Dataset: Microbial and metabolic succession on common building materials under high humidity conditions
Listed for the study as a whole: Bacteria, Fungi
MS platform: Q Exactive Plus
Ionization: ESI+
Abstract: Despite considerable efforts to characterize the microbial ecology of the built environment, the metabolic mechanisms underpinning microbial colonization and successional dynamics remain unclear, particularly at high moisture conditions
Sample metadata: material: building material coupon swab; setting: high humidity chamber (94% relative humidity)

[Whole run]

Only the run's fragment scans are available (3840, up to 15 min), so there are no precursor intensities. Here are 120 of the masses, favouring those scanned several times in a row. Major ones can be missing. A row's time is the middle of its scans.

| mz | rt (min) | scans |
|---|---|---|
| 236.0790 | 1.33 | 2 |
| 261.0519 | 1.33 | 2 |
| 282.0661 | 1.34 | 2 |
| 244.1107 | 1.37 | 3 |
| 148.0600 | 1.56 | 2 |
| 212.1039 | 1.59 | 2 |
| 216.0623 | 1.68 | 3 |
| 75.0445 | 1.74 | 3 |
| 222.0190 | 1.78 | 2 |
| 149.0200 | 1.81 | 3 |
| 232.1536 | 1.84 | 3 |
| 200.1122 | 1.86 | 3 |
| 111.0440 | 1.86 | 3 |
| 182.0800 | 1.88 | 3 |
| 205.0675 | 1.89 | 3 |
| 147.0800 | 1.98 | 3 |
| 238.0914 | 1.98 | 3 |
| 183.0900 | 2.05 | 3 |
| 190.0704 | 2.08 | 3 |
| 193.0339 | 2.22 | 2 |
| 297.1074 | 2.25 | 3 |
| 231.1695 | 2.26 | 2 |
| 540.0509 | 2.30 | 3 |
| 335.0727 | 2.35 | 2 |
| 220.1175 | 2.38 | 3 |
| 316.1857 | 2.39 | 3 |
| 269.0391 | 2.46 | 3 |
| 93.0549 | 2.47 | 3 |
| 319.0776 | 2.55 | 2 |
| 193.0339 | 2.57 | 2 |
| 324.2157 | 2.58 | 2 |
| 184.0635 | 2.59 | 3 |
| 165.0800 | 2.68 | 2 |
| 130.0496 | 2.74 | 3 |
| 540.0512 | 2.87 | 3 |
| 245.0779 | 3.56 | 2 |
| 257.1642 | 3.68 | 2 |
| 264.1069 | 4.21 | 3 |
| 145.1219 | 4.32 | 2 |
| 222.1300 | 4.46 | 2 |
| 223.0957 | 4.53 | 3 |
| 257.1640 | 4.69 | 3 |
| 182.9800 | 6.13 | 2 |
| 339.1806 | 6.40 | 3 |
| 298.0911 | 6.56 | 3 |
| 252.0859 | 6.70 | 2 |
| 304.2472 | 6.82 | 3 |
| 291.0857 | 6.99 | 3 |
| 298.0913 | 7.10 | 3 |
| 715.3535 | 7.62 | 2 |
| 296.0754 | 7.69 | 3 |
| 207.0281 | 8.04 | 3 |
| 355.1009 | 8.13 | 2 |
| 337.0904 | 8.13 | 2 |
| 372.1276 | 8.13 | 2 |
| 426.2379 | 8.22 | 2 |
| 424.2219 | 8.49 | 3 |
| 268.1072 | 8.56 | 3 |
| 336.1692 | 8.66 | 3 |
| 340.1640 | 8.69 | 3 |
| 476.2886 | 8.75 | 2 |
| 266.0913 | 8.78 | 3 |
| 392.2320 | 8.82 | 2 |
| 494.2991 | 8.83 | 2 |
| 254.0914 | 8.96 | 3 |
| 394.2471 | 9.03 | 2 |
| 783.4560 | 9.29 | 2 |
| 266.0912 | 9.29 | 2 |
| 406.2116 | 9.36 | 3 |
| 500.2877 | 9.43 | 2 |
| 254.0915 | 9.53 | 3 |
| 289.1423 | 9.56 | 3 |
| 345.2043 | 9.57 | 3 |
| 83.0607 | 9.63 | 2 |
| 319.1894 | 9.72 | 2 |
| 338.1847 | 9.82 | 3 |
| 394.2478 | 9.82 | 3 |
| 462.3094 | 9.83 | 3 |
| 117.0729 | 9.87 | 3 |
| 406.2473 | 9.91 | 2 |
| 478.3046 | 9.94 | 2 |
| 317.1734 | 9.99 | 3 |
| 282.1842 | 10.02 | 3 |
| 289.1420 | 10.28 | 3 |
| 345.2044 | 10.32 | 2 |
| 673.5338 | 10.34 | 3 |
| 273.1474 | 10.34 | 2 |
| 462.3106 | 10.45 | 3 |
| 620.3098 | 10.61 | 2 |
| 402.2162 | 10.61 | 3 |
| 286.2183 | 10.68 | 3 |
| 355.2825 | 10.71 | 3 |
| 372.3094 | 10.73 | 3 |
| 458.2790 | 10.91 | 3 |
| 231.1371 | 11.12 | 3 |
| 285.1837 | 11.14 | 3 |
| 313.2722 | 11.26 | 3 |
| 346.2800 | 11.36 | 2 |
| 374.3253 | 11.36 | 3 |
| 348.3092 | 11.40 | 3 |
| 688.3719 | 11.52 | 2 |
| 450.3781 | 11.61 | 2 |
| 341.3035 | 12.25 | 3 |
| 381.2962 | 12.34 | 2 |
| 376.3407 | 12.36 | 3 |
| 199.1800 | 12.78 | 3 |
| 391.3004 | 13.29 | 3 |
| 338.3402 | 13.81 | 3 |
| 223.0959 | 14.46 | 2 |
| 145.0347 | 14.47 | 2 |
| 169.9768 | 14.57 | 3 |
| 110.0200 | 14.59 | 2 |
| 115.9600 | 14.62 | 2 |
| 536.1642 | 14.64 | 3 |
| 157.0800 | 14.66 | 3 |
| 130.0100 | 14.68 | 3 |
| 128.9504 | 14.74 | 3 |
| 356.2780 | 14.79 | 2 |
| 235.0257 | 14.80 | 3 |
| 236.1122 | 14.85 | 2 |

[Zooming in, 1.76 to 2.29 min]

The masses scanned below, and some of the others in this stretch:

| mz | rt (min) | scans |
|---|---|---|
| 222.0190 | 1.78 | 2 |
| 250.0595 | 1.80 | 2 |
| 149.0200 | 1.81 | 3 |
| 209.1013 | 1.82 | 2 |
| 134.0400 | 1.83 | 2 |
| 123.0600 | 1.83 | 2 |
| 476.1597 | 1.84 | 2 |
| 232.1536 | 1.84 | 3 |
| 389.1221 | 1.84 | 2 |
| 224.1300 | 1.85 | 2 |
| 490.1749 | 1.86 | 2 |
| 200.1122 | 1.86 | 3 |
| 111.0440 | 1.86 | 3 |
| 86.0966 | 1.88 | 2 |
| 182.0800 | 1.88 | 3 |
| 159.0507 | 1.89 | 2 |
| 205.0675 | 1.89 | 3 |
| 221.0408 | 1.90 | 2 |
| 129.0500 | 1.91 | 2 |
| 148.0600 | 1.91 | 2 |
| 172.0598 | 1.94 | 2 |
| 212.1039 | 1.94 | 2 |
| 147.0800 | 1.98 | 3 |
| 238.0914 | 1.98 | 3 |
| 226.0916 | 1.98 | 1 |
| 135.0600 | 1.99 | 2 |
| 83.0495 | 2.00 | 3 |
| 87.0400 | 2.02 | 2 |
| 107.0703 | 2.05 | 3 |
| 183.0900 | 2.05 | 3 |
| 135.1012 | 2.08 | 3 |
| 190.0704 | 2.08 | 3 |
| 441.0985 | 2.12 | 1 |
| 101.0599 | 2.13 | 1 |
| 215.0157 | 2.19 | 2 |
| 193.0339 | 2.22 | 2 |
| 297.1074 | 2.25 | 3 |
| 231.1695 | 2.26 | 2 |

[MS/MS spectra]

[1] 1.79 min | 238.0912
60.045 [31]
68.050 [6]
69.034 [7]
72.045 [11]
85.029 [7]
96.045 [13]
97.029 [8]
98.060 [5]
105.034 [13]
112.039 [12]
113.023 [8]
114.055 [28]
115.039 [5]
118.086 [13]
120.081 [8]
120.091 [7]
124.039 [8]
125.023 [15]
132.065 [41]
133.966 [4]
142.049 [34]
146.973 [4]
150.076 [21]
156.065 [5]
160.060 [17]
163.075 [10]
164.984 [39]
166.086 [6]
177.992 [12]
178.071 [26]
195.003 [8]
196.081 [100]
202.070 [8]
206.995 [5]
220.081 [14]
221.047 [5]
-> Likely formula C8H15NO7 ([M+H]+, ion C8H16NO7+).
Peak assignments:
m/z 60.045 C2H6NO+ loss of C6H10O6
m/z 68.050 C4H6N+ loss of C4H10O7
m/z 69.034 C4H5O+ loss of C4H11NO6
m/z 72.045 C3H6NO+ loss of C5H10O6
m/z 85.029 C4H5O2+ loss of C4H11NO5
m/z 96.045 C5H6NO+
m/z 97.029 C5H5O2+
m/z 98.060 C5H8NO+ loss of C3H8O6
m/z 105.034 C7H5O+
m/z 112.039 C5H6NO2+
m/z 113.023 C5H5O3+
m/z 114.055 C5H8NO2+ loss of C3H8O5
m/z 115.039 C5H7O3+ loss of C3H9NO4
m/z 118.086 C5H12NO2+ loss of C3H4O5
m/z 124.039 C6H6NO2+
m/z 125.023 C6H5O3+
m/z 132.065 C5H10NO3+ loss of C3H6O4
m/z 142.049 C6H8NO3+
m/z 150.076 C5H12NO4+ loss of C3H4O3
m/z 156.065 C7H10NO3+
m/z 160.060 C6H10NO4+ loss of C2H6O3
m/z 178.071 C6H12NO5+ loss of C2H4O2
m/z 196.081 C6H14NO6+ loss of C2H2O
m/z 202.070 C8H12NO5+ loss of 2 H2O
m/z 220.081 C8H14NO6+ loss of H2O
Chance of each structure for C8H15NO7 [M+H]+:
N-acetyl-glucosaminic acid, CC(=O)NC(C(=O)O)C(O)C(O)C(O)CO (0.18)
CC(=O)NC(CO)C(O)C(O)C(O)C(=O)O (in silico) (0.05)
something else (0.77)

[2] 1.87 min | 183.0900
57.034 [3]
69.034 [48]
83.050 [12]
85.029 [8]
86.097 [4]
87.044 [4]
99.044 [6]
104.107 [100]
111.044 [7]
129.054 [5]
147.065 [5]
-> By mass alone: 111.044 C6H7O2+, 104.107 C5H14NO+. Commonly read as 104.107 (choline), though other structures fit. No formula scored well. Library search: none.

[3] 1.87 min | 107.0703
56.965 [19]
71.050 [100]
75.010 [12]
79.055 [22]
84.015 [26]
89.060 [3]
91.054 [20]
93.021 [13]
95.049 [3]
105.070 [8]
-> [M+H]+ of C4H10O3; best candidate, uncertain: 1,2,4-Butanetriol, OCCC(O)CO.

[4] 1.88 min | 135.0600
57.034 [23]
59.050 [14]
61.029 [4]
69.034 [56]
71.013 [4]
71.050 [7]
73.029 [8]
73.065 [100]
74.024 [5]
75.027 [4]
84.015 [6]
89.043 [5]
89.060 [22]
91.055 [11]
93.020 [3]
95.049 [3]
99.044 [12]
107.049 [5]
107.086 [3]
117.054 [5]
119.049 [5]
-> By mass alone: 73.065 C4H9O+, 71.050 C4H7O+, 59.050 C3H7O+, 57.034 C3H5O+. No formula scored well. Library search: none.

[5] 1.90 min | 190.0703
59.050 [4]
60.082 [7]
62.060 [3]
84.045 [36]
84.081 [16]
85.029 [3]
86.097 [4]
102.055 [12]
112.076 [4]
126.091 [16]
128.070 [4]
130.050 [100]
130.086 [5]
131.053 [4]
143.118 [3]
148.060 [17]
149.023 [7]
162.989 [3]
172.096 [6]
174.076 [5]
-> [M+H]+ of C7H11NO5, probably N-acetyl-dl-glutamic acid, CC(=O)NC(CCC(=O)O)C(=O)O.
Peak assignments:
m/z 60.082 C3H10N+ loss of C4H2O5
m/z 84.045 C4H6NO+ loss of C3H6O4
m/z 84.081 C5H10N+ loss of C2H2O5
m/z 102.055 C4H8NO2+ loss of C3H4O3
m/z 112.076 C6H10NO+ loss of CH2O4
m/z 130.050 C5H8NO3+ (*CC(NC(C)=O)C(=O)O)
m/z 148.060 C5H10NO4+ loss of C2H2O
Chance of each structure for C7H11NO5 [M+H]+:
N-acetyl-dl-glutamic acid, CC(=O)NC(CCC(=O)O)C(=O)O (0.84)
something else (0.16)

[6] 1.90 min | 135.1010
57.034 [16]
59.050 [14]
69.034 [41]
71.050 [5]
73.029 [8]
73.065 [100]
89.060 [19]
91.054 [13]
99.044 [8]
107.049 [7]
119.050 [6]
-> [M+H]+ of C6H14O3, probably 2-(2-Ethoxyethoxy)ethanol, CCOCCOCCO. Likely class: Organooxygen compounds.
Peak assignments:
m/z 57.034 C3H5O+
m/z 59.050 C3H7O+ loss of C3H8O2
m/z 69.034 C4H5O+
m/z 71.050 C4H7O+
m/z 73.029 C3H5O2+
m/z 73.065 C4H9O+ (*CCOCC)
m/z 89.060 C4H9O2+ loss of C2H6O
Chance of each structure for C6H14O3 [M+H]+:
2-(2-Ethoxyethoxy)ethanol, CCOCCOCCO (0.77)
something else (0.23)

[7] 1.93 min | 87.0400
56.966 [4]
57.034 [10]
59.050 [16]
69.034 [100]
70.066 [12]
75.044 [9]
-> No formula scored well. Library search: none.

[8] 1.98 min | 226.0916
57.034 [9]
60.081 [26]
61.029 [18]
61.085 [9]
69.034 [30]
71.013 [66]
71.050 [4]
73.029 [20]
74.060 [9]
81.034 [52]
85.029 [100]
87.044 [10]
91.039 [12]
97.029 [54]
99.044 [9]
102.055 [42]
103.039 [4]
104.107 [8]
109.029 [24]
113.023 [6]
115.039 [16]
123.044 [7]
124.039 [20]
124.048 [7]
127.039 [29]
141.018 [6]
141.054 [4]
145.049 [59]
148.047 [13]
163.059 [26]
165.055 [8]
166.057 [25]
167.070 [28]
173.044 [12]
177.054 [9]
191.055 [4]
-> The ion is C7H16NO7+.
Peak assignments:
m/z 57.034 C3H5O+ loss of C4H11NO6
m/z 61.029 C2H5O2+ loss of C5H11NO5
m/z 69.034 C4H5O+
m/z 71.013 C3H3O2+
m/z 73.029 C3H5O2+ loss of C4H11NO5
m/z 81.034 C5H5O+
m/z 85.029 C4H5O2+
m/z 87.044 C4H7O2+ loss of C3H9NO5
m/z 91.039 C3H7O3+ loss of C4H9NO4
m/z 97.029 C5H5O2+
m/z 99.044 C5H7O2+
m/z 103.039 C4H7O3+ loss of C3H9NO4
m/z 109.029 C6H5O2+
m/z 113.023 C5H5O3+
m/z 115.039 C5H7O3+
m/z 127.039 C6H7O3+
m/z 141.018 C6H5O4+
m/z 145.049 C6H9O4+
m/z 163.059 C6H11O5+ loss of CH5NO2
m/z 173.044 C7H9O5+ loss of 2 H2O + NH3

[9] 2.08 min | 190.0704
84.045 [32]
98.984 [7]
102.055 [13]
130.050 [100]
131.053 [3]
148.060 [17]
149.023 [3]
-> Neutral formula C7H11NO5 ([M+H]+); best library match N-acetyl-dl-glutamic acid, SMILES CC(=O)NC(CCC(=O)O)C(=O)O.
Peak assignments:
m/z 84.045 C4H6NO+ loss of C3H6O4
m/z 102.055 C4H8NO2+ loss of C3H4O3
m/z 130.050 C5H8NO3+ (*CC(NC(C)=O)C(=O)O)
m/z 148.060 C5H10NO4+ loss of C2H2O

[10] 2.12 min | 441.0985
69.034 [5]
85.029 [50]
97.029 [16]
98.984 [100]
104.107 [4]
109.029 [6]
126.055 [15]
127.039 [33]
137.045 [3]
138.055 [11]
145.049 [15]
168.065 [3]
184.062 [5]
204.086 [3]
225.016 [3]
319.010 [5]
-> Likely formula C12H25O15P ([M+H]+, ion C12H26O15P+).
Peak assignments:
m/z 69.034 C4H5O+
m/z 85.029 C4H5O2+
m/z 97.029 C5H5O2+
m/z 98.984 H4O4P+
m/z 109.029 C6H5O2+
m/z 127.039 C6H7O3+
m/z 145.049 C6H9O4+

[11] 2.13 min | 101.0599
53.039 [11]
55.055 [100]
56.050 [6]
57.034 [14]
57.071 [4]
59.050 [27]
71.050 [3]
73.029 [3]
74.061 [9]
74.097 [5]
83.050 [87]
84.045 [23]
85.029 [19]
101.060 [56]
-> Likely formula C5H8O2 ([M+H]+, ion C5H9O2+).
Peak assignments:
m/z 53.039 C4H5+ loss of CH4O2
m/z 55.055 C4H7+ loss of CH2O2
m/z 57.034 C3H5O+ loss of C2H4O
m/z 59.050 C3H7O+ loss of C2H2O
m/z 83.050 C5H7O+ loss of H2O
m/z 85.029 C4H5O2+ loss of CH4
m/z 101.060 C5H9O2+ (precursor)
Chance of each structure for C5H8O2 [M+H]+:
Acetylacetone, CC(=O)CC(C)=O (0.35)
4-Oxopentanal, CC(=O)CCC=O (0.10)
Glutaraldehyde, O=CCCCC=O (0.09)
something else (0.46)

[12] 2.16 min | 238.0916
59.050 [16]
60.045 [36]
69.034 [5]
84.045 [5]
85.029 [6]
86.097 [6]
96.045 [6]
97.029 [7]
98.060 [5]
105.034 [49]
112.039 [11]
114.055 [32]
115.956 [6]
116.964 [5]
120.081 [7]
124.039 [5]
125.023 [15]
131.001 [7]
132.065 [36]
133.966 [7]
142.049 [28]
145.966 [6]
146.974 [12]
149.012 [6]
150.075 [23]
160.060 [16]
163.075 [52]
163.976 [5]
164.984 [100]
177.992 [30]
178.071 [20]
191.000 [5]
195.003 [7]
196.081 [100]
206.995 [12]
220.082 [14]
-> Likely formula C8H15NO7 ([M+H]+, ion C8H16NO7+).
Peak assignments:
m/z 59.050 C3H7O+ loss of C5H9NO6
m/z 60.045 C2H6NO+ loss of C6H10O6
m/z 69.034 C4H5O+ loss of C4H11NO6
m/z 84.045 C4H6NO+ loss of C4H10O6
m/z 85.029 C4H5O2+ loss of C4H11NO5
m/z 86.097 C5H12N+ loss of C3H4O7
m/z 96.045 C5H6NO+
m/z 97.029 C5H5O2+
m/z 98.060 C5H8NO+ loss of C3H8O6
m/z 105.034 C7H5O+
m/z 112.039 C5H6NO2+
m/z 114.055 C5H8NO2+ loss of C3H8O5
m/z 124.039 C6H6NO2+
m/z 125.023 C6H5O3+
m/z 132.065 C5H10NO3+ loss of C3H6O4
m/z 142.049 C6H8NO3+
m/z 150.075 C5H12NO4+ loss of C3H4O3
m/z 160.060 C6H10NO4+ loss of C2H6O3
m/z 178.071 C6H12NO5+ loss of C2H4O2
m/z 196.081 C6H14NO6+ loss of C2H2O
m/z 220.082 C8H14NO6+ loss of H2O
Chance of each structure for C8H15NO7 [M+H]+:
N-acetyl-glucosaminic acid, CC(=O)NC(C(=O)O)C(O)C(O)C(O)CO (0.18)
CC(=O)NC(CO)C(O)C(O)C(O)C(=O)O (in silico) (0.05)
something else (0.77)

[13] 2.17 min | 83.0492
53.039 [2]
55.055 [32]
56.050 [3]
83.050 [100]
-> The ion is C5H7O+.
Peak assignments:
m/z 53.039 C4H5+ loss of CH2O
m/z 55.055 C4H7+ loss of CO
m/z 83.050 C5H7O+ (precursor)

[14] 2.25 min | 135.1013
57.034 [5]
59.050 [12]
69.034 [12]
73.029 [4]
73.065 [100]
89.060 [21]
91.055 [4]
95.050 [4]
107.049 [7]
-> [M+H]+ of C6H14O3, probably 2-(2-Ethoxyethoxy)ethanol, CCOCCOCCO. Likely class: Organooxygen compounds.
Peak assignments:
m/z 57.034 C3H5O+
m/z 59.050 C3H7O+ loss of C3H8O2
m/z 69.034 C4H5O+
m/z 73.065 C4H9O+ (*CCOCC)
m/z 89.060 C4H9O2+ loss of C2H6O
Chance of each structure for C6H14O3 [M+H]+:
2-(2-Ethoxyethoxy)ethanol, CCOCCOCCO (0.77)
something else (0.23)

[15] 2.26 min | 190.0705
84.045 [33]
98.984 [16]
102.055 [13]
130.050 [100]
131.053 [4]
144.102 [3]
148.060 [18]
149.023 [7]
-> Putatively N-acetyl-dl-glutamic acid (C7H11NO5, [M+H]+): CC(=O)NC(CCC(=O)O)C(=O)O Stereochemistry is not determined. Compound class: Organic acids and derivatives / Carboxylic acids and derivatives.
Peak assignments:
m/z 84.045 C4H6NO+ loss of C3H6O4
m/z 102.055 C4H8NO2+ loss of C3H4O3
m/z 130.050 C5H8NO3+ (*CC(NC(C)=O)C(=O)O)
m/z 148.060 C5H10NO4+ loss of C2H2O

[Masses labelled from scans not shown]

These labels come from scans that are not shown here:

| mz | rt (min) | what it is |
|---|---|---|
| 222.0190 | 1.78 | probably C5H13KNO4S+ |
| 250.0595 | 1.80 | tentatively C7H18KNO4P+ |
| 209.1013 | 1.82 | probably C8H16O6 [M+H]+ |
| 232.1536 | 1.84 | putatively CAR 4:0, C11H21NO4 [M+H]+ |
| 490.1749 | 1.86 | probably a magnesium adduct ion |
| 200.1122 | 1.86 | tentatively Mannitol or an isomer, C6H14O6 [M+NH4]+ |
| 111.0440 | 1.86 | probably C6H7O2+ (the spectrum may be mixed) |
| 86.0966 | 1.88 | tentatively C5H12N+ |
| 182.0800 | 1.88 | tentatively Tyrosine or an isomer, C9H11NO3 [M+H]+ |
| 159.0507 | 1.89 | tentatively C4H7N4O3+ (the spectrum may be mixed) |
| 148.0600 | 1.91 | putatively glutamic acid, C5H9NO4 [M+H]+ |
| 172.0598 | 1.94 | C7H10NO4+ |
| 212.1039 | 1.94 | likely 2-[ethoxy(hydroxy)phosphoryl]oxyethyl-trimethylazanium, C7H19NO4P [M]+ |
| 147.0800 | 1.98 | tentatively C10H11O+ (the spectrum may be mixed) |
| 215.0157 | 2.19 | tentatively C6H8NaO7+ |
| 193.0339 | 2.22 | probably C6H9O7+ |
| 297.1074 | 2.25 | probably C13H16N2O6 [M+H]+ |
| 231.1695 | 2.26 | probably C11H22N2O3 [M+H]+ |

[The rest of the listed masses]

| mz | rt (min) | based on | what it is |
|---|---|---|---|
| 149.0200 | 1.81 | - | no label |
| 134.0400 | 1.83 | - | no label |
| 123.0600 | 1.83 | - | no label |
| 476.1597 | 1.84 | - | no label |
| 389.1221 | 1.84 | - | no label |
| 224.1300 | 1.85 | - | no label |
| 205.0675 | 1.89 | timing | probably [M+Na]+ of the molecule that gives 200.1122 (tentatively Mannitol or an isomer) |
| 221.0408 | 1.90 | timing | probably [M+K]+ of the molecule that gives 200.1122 (tentatively Mannitol or an isomer) |
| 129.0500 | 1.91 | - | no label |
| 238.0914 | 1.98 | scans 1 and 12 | probably C8H15NO7 [M+H]+ |
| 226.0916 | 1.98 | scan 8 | C7H16NO7+ |
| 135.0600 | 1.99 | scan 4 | no label |
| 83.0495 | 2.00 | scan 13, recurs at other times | C5H7O+ (perhaps background, or a peak's tail) |
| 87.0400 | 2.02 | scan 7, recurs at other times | no label (perhaps background, or a peak's tail) |
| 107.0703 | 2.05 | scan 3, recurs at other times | tentatively 1,2,4-Butanetriol, C4H10O3 [M+H]+ (perhaps background, or a peak's tail) |
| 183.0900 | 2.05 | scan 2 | no label |
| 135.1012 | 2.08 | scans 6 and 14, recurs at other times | likely 2-(2-Ethoxyethoxy)ethanol, C6H14O3 [M+H]+, usually a lab contaminant (perhaps background, or a peak's tail) |
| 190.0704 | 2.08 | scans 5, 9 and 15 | likely N-acetyl-dl-glutamic acid, C7H11NO5 [M+H]+ |
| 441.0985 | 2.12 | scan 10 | probably C12H25O15P [M+H]+ |
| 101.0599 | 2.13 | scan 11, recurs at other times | probably C5H8O2 [M+H]+ (perhaps background, or a peak's tail) |

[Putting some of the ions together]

- At 1.86 min, 3 masses probably come from one molecule, tentatively Mannitol or an isomer (C6H14O6): 200.1122 [M+NH4]+, 205.0675 [M+Na]+ and 221.0408 [M+K]+.